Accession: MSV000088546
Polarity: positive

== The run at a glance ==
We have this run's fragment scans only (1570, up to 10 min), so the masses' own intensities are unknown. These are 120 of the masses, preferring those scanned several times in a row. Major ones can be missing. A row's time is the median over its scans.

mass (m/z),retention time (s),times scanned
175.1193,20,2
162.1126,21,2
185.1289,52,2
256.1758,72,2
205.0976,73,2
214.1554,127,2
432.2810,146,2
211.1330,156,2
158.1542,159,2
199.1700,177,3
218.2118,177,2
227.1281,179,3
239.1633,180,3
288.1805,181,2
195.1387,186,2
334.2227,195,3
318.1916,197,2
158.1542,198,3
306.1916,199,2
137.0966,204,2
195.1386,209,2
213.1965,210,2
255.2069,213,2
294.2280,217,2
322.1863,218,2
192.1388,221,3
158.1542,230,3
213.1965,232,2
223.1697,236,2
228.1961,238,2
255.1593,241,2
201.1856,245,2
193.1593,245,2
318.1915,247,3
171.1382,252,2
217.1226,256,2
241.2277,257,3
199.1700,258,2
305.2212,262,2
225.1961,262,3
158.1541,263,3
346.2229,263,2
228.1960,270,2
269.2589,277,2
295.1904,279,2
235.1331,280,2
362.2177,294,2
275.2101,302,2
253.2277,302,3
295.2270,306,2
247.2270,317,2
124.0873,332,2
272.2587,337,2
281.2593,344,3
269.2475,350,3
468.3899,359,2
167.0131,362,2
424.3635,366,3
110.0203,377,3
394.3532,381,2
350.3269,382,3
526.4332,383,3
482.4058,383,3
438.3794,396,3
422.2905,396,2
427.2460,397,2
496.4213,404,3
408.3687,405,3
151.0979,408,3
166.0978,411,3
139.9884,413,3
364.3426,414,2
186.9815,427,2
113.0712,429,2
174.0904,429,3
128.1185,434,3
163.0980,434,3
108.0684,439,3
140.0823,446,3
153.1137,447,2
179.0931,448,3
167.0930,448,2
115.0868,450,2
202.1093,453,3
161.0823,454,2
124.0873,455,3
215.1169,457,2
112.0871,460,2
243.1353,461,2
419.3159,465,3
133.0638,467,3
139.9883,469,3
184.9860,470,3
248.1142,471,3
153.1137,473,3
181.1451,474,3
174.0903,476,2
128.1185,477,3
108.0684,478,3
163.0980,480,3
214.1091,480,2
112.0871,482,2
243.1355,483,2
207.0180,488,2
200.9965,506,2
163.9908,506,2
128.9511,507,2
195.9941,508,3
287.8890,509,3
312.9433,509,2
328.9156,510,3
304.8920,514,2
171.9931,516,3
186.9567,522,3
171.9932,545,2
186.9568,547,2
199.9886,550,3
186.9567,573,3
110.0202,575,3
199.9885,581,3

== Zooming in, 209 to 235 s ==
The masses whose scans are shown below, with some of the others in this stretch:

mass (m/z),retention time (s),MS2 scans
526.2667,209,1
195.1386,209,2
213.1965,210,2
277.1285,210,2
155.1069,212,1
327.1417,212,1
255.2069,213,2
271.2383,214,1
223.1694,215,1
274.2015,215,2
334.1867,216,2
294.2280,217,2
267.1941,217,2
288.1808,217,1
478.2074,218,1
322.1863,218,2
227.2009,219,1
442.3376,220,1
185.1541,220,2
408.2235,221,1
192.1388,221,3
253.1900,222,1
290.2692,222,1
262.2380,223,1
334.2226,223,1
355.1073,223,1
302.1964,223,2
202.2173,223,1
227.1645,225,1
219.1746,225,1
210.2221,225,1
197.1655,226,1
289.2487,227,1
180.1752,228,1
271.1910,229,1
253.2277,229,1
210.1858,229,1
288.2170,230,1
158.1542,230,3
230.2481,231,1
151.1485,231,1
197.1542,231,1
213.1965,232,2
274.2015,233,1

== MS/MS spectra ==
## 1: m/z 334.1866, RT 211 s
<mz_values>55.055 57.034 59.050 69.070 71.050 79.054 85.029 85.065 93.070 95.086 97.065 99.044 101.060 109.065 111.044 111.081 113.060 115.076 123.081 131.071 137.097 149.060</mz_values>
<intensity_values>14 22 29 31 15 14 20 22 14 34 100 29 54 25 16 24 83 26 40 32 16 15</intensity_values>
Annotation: C15H28NO7+; most likely C15H24O7 as [M+NH4]+. No structure assigned. Estimated probability 0.90.
Annotated peaks: 149.060 C9H9O2+ | 137.097 C9H13O+ | 131.071 C6H11O3+ | 123.081 C8H11O+ | 115.076 C6H11O2+ | 113.060 C6H9O2+ | 111.081 C7H11O+ | 111.044 C6H7O2+ | 109.065 C7H9O+ | 101.060 C5H9O2+ | 99.044 C5H7O2+ | 97.065 C6H9O+ | 95.086 C7H11+ | 93.070 C7H9+ | 85.065 C5H9O+ | 85.029 C4H5O2+ | 79.054 C6H7+ | 71.050 C4H7O+ | 69.070 C5H9+ | 59.050 C3H7O+ | 57.034 C3H5O+ | 55.055 C4H7+

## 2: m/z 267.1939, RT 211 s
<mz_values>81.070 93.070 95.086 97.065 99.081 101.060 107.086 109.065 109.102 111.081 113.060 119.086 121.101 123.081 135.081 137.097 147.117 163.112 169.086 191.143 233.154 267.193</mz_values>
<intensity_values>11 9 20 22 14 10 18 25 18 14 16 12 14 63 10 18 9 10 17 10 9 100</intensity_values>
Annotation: Fragments with one fitting formula: 169.086 C9H13O3+, 147.117 C11H15+, 137.097 C9H13O+, 123.081 C8H11O+, 121.101 C9H13+, 119.086 C9H11+, 113.060 C6H9O2+, 111.081 C7H11O+, 109.102 C8H13+, 109.065 C7H9O+, 107.086 C8H11+, 101.060 C5H9O2+, 99.081 C6H11O+, 97.065 C6H9O+, 95.086 C7H11+, 93.070 C7H9+, 81.070 C6H9+.

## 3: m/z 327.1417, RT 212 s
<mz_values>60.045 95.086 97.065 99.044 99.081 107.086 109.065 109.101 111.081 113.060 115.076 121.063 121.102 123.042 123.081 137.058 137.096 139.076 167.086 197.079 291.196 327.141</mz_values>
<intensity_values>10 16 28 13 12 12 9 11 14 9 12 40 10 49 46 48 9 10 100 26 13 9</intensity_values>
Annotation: Ion formula probably C14H24NaO7+. This scan alone may not settle the call. Estimated probability 0.74.
Annotated peaks: 327.141 C14H24NaO7+ (precursor) | 197.079 C8H14NaO4+ | 167.086 C13H11+ | 139.076 C8H11O2+ | 137.096 C9H13O+ | 137.058 C6H10NaO2+ | 123.081 C8H11O+ | 123.042 C5H8NaO2+ | 121.102 C9H13+ | 121.063 C6H10NaO+ | 115.076 C6H11O2+ | 113.060 C6H9O2+ | 111.081 C7H11O+ | 109.101 C8H13+ | 109.065 C7H9O+ | 107.086 C8H11+ | 99.081 C6H11O+ | 99.044 C5H7O2+ | 97.065 C6H9O+ | 95.086 C7H11+

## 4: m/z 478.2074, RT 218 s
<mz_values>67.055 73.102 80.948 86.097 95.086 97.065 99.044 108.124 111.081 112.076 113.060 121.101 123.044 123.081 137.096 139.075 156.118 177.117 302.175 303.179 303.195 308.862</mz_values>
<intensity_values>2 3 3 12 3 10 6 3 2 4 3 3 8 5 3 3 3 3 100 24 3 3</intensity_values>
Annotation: Ion formula probably C24H32NO9+. Estimated probability 0.79.
Annotated peaks: 302.175 C18H24NO3+ | 123.081 C8H11O+ | 123.044 C7H7O2+ | 112.076 C6H10NO+ | 99.044 C5H7O2+ | 97.065 C6H9O+ | 86.097 C5H12N+

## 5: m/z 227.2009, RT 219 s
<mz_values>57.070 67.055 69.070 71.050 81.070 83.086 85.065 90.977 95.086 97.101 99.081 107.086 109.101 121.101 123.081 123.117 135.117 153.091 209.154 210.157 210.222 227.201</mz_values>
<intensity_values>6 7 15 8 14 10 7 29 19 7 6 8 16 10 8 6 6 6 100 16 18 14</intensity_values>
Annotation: C14H27O2+; most likely C14H26O2 as [M+H]+. No structure assigned. Some main peaks are unassigned, so the spectrum may be mixed.

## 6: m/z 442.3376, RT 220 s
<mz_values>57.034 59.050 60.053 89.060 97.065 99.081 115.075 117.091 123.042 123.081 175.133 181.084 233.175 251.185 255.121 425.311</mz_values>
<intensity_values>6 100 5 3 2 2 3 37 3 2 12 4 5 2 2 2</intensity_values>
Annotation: [M+NH4]+ of C21H44O8, probably PPG (7), CC(O)COC(C)COC(C)COC(C)COC(C)COC(C)COC(C)CO. Estimated probability 0.84.
Candidates for C21H44O8 [M+NH4]+, with the chance of each: PPG (7), CC(O)COC(C)COC(C)COC(C)COC(C)COC(C)COC(C)CO: 0.84 | CC(O)COCC(C)OCC(C)OCC(C)OCC(C)OCC(C)OCC(C)O: 0.03 | not listed: 0.13
Annotated peaks: 233.175 C12H25O4+ | 175.133 C9H19O3+ | 117.091 C6H13O2+ | 59.050 C3H7O+ | 57.034 C3H5O+

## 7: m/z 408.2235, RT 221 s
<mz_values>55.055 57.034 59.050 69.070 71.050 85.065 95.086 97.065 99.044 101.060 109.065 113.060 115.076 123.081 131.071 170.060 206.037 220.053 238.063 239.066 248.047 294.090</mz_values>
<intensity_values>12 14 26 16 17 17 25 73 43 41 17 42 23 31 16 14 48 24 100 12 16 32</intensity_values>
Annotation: Fragments with one fitting formula: 131.071 C6H11O3+, 123.081 C8H11O+, 115.076 C6H11O2+, 113.060 C6H9O2+, 109.065 C7H9O+, 101.060 C5H9O2+, 99.044 C5H7O2+, 97.065 C6H9O+, 95.086 C7H11+, 85.065 C5H9O+, 71.050 C4H7O+, 69.070 C5H9+, 59.050 C3H7O+, 57.034 C3H5O+, 55.055 C4H7+.

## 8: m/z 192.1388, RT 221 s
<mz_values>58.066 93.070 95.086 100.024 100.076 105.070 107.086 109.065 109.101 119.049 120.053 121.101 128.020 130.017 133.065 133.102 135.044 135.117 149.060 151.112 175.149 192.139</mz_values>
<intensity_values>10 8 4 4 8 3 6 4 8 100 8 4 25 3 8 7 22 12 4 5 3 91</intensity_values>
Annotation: [M+H]+ of C12H17NO, probably DEET, CCN(CC)C(=O)c1cccc(C)c1. Estimated probability 0.86.
Candidates for C12H17NO [M+H]+, with the chance of each: DEET, CCN(CC)C(=O)c1cccc(C)c1: 0.86 | N,N-diethyl-4-methylbenzamide, CCN(CC)C(=O)c1ccc(C)cc1: 0.04 | not listed: 0.10
Annotated peaks: 192.139 C12H18NO+ (precursor) | 151.112 C10H15O+ (loss of C2H3N) | 135.117 C10H15+ (loss of C2H3NO) | 133.102 C10H13+ (loss of C2H5NO) | 133.065 C9H9O+ (loss of C3H9N) | 119.049 C8H7O+ (piece *C(=O)c1cccc(C)c1) | 109.101 C8H13+ (loss of C4H5NO) | 109.065 C7H9O+ (loss of C5H9N) | 107.086 C8H11+ (loss of C4H7NO) | 100.076 C5H10NO+ (piece *C(=O)N(CC)CC) | 93.070 C7H9+ (piece *c1cccc(C)c1) | 58.066 C3H8N+

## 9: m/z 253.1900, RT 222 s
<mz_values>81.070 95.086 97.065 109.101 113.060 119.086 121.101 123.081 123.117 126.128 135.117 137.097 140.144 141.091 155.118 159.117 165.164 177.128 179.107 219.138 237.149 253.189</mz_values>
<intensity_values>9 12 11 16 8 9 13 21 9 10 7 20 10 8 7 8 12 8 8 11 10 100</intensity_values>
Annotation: Fragments with one fitting formula: 165.164 C12H21+, 155.118 C8H15N2O+, 141.091 C8H13O2+, 140.144 C9H18N+, 137.097 C9H13O+, 135.117 C10H15+, 126.128 C8H16N+, 123.117 C9H15+, 123.081 C8H11O+, 121.101 C9H13+, 119.086 C9H11+, 113.060 C6H9O2+, 109.101 C8H13+, 97.065 C6H9O+, 95.086 C7H11+, 81.070 C6H9+.

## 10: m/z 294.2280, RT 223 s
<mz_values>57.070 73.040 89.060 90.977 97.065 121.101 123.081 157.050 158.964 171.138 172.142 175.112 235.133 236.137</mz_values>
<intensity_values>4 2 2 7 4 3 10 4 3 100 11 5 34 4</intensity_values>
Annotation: C14H32NO5+; most likely C14H28O5 as [M+NH4]+. No structure assigned. Some main peaks are unassigned, so the spectrum may be mixed.

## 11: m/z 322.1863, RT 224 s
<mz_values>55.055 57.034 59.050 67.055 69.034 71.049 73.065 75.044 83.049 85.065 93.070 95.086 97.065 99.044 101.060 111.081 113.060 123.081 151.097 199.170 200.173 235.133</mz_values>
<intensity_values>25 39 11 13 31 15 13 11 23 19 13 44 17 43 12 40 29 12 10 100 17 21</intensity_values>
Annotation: C14H28NO7+; most likely C14H24O7 as [M+NH4]+. No structure assigned. Estimated probability 0.77.
Annotated peaks: 199.170 C12H23O2+ | 151.097 C6H15O4+ | 123.081 C8H11O+ | 113.060 C6H9O2+ | 111.081 C7H11O+ | 101.060 C5H9O2+ | 99.044 C5H7O2+ | 97.065 C6H9O+ | 95.086 C7H11+ | 93.070 C7H9+ | 85.065 C5H9O+ | 83.049 C5H7O+ | 75.044 C3H7O2+ | 73.065 C4H9O+ | 71.049 C4H7O+ | 69.034 C4H5O+ | 67.055 C5H7+ | 59.050 C3H7O+ | 57.034 C3H5O+ | 55.055 C4H7+

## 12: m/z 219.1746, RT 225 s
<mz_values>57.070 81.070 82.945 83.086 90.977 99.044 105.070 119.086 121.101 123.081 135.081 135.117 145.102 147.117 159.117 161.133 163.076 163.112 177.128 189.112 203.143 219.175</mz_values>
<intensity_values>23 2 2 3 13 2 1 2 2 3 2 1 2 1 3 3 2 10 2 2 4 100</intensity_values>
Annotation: C15H23O+; most likely C15H22O as [M+H]+. No structure assigned. Estimated probability 0.88.
Candidates, with the chance of each: 3,5-Di-tert-butylbenzaldehyde, CC(C)(C)c1cc(C=O)cc(C(C)(C)C)c1 as [M+H]+: 0.19 | 3,5-Di-tert-butyl-4-hydroxybenzyl alcohol, CC(C)(C)c1cc(CO)cc(C(C)(C)C)c1O as [M+H-H2O]+: 0.05 | not listed: 0.76
Annotated peaks: 219.175 C15H23O+ (precursor) | 203.143 C14H19O+ (loss of CH4) | 177.128 C12H17O+ (loss of C3H6) | 163.112 C11H15O+ (loss of C4H8) | 161.133 C12H17+ (loss of C3H6O) | 159.117 C12H15+ (loss of C3H8O) | 147.117 C11H15+ (loss of C4H8O) | 145.102 C11H13+ (loss of C4H10O) | 135.117 C10H15+ (loss of C5H8O) | 135.081 C9H11O+ (loss of C6H12) | 123.081 C8H11O+ (loss of C7H12) | 121.101 C9H13+ (loss of C6H10O) | 119.086 C9H11+ | 105.070 C8H9+ | 83.086 C6H11+ | 81.070 C6H9+ | 57.070 C4H9+

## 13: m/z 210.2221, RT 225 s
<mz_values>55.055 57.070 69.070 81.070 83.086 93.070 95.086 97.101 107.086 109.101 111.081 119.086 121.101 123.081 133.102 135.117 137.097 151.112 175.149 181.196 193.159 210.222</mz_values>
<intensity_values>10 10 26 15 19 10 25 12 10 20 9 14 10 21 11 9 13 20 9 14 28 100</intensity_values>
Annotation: Ion formula probably C14H28N+. This ion alone may not settle the call.

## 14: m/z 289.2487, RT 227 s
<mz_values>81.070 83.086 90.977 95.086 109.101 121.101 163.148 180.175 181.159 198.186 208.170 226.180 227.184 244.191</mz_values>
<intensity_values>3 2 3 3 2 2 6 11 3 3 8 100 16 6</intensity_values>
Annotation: Ion formula probably C15H33N2O3+. Estimated probability 0.61.
Annotated peaks: 244.191 C13H26NO3+ (loss of C2H7N) | 226.180 C13H24NO2+ | 208.170 C13H22NO+ | 180.175 C12H22N+ | 163.148 C12H19+

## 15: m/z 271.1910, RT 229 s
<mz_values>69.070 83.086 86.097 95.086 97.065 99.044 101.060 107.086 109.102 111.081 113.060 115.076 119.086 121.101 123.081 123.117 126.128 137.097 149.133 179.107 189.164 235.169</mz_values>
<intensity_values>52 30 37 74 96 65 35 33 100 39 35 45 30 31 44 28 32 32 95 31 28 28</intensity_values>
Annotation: Mass differences fit 2 H2O to 235.169. Fragments with one fitting formula: 149.133 C11H17+, 137.097 C9H13O+, 126.128 C8H16N+, 123.117 C9H15+, 123.081 C8H11O+, 121.101 C9H13+, 115.076 C6H11O2+, 113.060 C6H9O2+, 111.081 C7H11O+, 109.102 C8H13+, 107.086 C8H11+, 101.060 C5H9O2+, 99.044 C5H7O2+, 97.065 C6H9O+, 95.086 C7H11+, 86.097 C5H12N+, 83.086 C6H11+, 69.070 C5H9+. Often a marker: 86.097 (leucine or isoleucine immonium); isomers are possible.

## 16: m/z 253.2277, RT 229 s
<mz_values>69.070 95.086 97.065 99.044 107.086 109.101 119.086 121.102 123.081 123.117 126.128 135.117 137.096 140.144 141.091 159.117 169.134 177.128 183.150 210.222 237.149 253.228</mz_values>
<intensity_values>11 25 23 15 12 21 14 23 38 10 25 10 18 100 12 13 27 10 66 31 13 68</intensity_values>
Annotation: Ion formula probably C15H29N2O+. The call may need more than this one scan. Estimated probability 0.78.
Annotated peaks: 253.228 C15H29N2O+ (precursor) | 210.222 C14H28N+ (loss of HNCO) | 183.150 C10H19N2O+ (loss of C5H10) | 169.134 C9H17N2O+ (loss of C6H12) | 140.144 C9H18N+ | 137.096 C9H13O+ | 135.117 C10H15+ | 126.128 C8H16N+ | 123.117 C9H15+ | 123.081 C8H11O+ | 121.102 C9H13+ | 119.086 C9H11+ | 109.101 C8H13+ | 107.086 C8H11+ | 97.065 C6H9O+ | 95.086 C7H11+ | 69.070 C5H9+

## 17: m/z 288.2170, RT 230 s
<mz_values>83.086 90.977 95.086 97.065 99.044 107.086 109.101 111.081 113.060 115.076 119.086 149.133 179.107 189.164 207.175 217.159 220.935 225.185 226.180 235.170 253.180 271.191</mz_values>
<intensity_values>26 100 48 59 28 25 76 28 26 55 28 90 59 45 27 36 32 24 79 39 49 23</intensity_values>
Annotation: Ion formula C15H30NO4+; adduct and structure open. Estimated probability 1.00.
Annotated peaks: 271.191 C15H27O4+ (loss of NH3) | 253.180 C15H25O3+ (loss of H2O + NH3) | 235.170 C15H23O2+ (loss of 2 H2O + NH3) | 226.180 C13H24NO2+ (loss of C2H6O2) | 225.185 C14H25O2+ (loss of CH5NO2) | 217.159 C15H21O+ | 207.175 C14H23O+ | 189.164 C14H21+ | 149.133 C11H17+ | 119.086 C9H11+ | 115.076 C6H11O2+ | 113.060 C6H9O2+ | 111.081 C7H11O+ | 109.101 C8H13+ | 107.086 C8H11+ | 99.044 C5H7O2+ | 97.065 C6H9O+ | 95.086 C7H11+ | 83.086 C6H11+

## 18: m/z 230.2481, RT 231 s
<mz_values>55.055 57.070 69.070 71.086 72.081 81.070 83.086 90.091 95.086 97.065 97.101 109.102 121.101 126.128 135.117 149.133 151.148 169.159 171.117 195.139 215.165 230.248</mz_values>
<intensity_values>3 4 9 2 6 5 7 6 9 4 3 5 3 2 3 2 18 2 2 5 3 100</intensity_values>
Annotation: Ion formula probably C14H32NO+. Estimated probability 0.86.
Annotated peaks: 230.248 C14H32NO+ (precursor) | 126.128 C8H16N+ | 109.102 C8H13+ | 97.101 C7H13+ | 95.086 C7H11+ | 90.091 C4H12NO+ | 83.086 C6H11+ | 81.070 C6H9+ | 72.081 C4H10N+ | 71.086 C5H11+ | 69.070 C5H9+ | 57.070 C4H9+ | 55.055 C4H7+

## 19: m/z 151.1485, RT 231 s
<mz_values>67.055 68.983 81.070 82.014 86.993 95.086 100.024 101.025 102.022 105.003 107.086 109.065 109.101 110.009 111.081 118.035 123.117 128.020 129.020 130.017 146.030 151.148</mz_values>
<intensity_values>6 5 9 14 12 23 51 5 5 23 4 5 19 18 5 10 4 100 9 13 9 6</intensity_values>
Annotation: Ion formula probably C11H19+. Some main peaks are unassigned, so the spectrum may be mixed.

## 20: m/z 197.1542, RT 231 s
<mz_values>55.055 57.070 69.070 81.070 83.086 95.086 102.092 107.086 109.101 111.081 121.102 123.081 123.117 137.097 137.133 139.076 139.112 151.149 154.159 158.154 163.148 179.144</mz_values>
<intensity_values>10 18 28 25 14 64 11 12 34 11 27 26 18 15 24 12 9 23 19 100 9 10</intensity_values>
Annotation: Ion formula C12H21O2+; adduct and structure open. Estimated probability 1.00.
Annotated peaks: 179.144 C12H19O+ (loss of H2O) | 151.149 C11H19+ (loss of CH2O2) | 139.112 C9H15O+ (loss of C3H6O) | 139.076 C8H11O2+ (loss of C4H10) | 137.133 C10H17+ (loss of C2H4O2) | 137.097 C9H13O+ (loss of C3H8O) | 123.117 C9H15+ (loss of C3H6O2) | 123.081 C8H11O+ (loss of C4H10O) | 121.102 C9H13+ (loss of C3H8O2) | 111.081 C7H11O+ (loss of C5H10O) | 109.101 C8H13+ (loss of C4H8O2) | 107.086 C8H11+ (loss of C4H10O2) | 95.086 C7H11+ | 83.086 C6H11+ | 81.070 C6H9+ | 69.070 C5H9+ | 57.070 C4H9+ | 55.055 C4H7+

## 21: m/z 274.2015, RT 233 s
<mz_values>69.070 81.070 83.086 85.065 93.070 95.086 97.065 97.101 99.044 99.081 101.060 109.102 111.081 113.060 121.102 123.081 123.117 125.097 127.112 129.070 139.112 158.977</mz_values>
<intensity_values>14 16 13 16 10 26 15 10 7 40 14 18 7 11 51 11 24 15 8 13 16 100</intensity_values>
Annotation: Ion formula probably C14H28NO4+. Estimated probability 0.89.
Annotated peaks: 139.112 C9H15O+ | 129.070 C10H9+ | 127.112 C8H15O+ | 125.097 C8H13O+ | 123.117 C9H15+ | 123.081 C8H11O+ | 121.102 C9H13+ | 113.060 C6H9O2+ | 111.081 C7H11O+ | 109.102 C8H13+ | 101.060 C5H9O2+ | 99.081 C6H11O+ | 99.044 C5H7O2+ | 97.101 C7H13+ | 97.065 C6H9O+ | 95.086 C7H11+ | 93.070 C7H9+ | 85.065 C5H9O+ | 83.086 C6H11+ | 81.070 C6H9+ | 69.070 C5H9+

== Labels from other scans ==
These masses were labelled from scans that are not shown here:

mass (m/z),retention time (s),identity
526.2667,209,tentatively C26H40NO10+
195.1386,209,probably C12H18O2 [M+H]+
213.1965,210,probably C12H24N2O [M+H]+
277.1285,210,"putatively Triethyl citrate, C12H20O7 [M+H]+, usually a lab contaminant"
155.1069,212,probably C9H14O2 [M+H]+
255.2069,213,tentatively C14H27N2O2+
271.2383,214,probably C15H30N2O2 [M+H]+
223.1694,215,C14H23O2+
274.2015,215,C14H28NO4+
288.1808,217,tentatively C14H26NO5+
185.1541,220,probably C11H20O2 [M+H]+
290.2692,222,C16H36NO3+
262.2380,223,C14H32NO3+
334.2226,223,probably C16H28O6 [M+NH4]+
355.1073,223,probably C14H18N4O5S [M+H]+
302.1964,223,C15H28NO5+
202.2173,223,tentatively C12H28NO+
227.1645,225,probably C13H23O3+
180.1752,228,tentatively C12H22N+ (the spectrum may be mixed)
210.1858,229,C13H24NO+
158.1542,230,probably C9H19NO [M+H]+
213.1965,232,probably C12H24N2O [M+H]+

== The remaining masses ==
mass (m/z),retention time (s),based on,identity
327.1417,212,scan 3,tentatively C14H24NaO7+
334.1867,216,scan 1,probably C15H24O7 [M+NH4]+
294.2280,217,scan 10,probably C14H28O5 [M+NH4]+ (the spectrum may be mixed)
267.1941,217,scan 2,unassigned
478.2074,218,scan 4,tentatively C24H32NO9+
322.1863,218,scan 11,probably C14H24O7 [M+NH4]+
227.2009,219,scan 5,probably C14H26O2 [M+H]+ (the spectrum may be mixed)
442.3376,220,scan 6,"likely PPG (7), C21H44O8 [M+NH4]+, usually a lab contaminant"
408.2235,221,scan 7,unassigned
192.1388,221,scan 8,"likely DEET, C12H17NO [M+H]+"
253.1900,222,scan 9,unassigned
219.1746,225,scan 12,probably C15H22O [M+H]+
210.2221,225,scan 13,tentatively C14H28N+
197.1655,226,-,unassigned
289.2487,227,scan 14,tentatively C15H33N2O3+
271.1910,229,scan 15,unassigned
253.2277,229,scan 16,tentatively C15H29N2O+
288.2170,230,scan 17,C15H30NO4+
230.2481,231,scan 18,tentatively C14H32NO+
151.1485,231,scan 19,tentatively C11H19+ (the spectrum may be mixed)
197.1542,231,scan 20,C12H21O2+
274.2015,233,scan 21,tentatively C14H28NO4+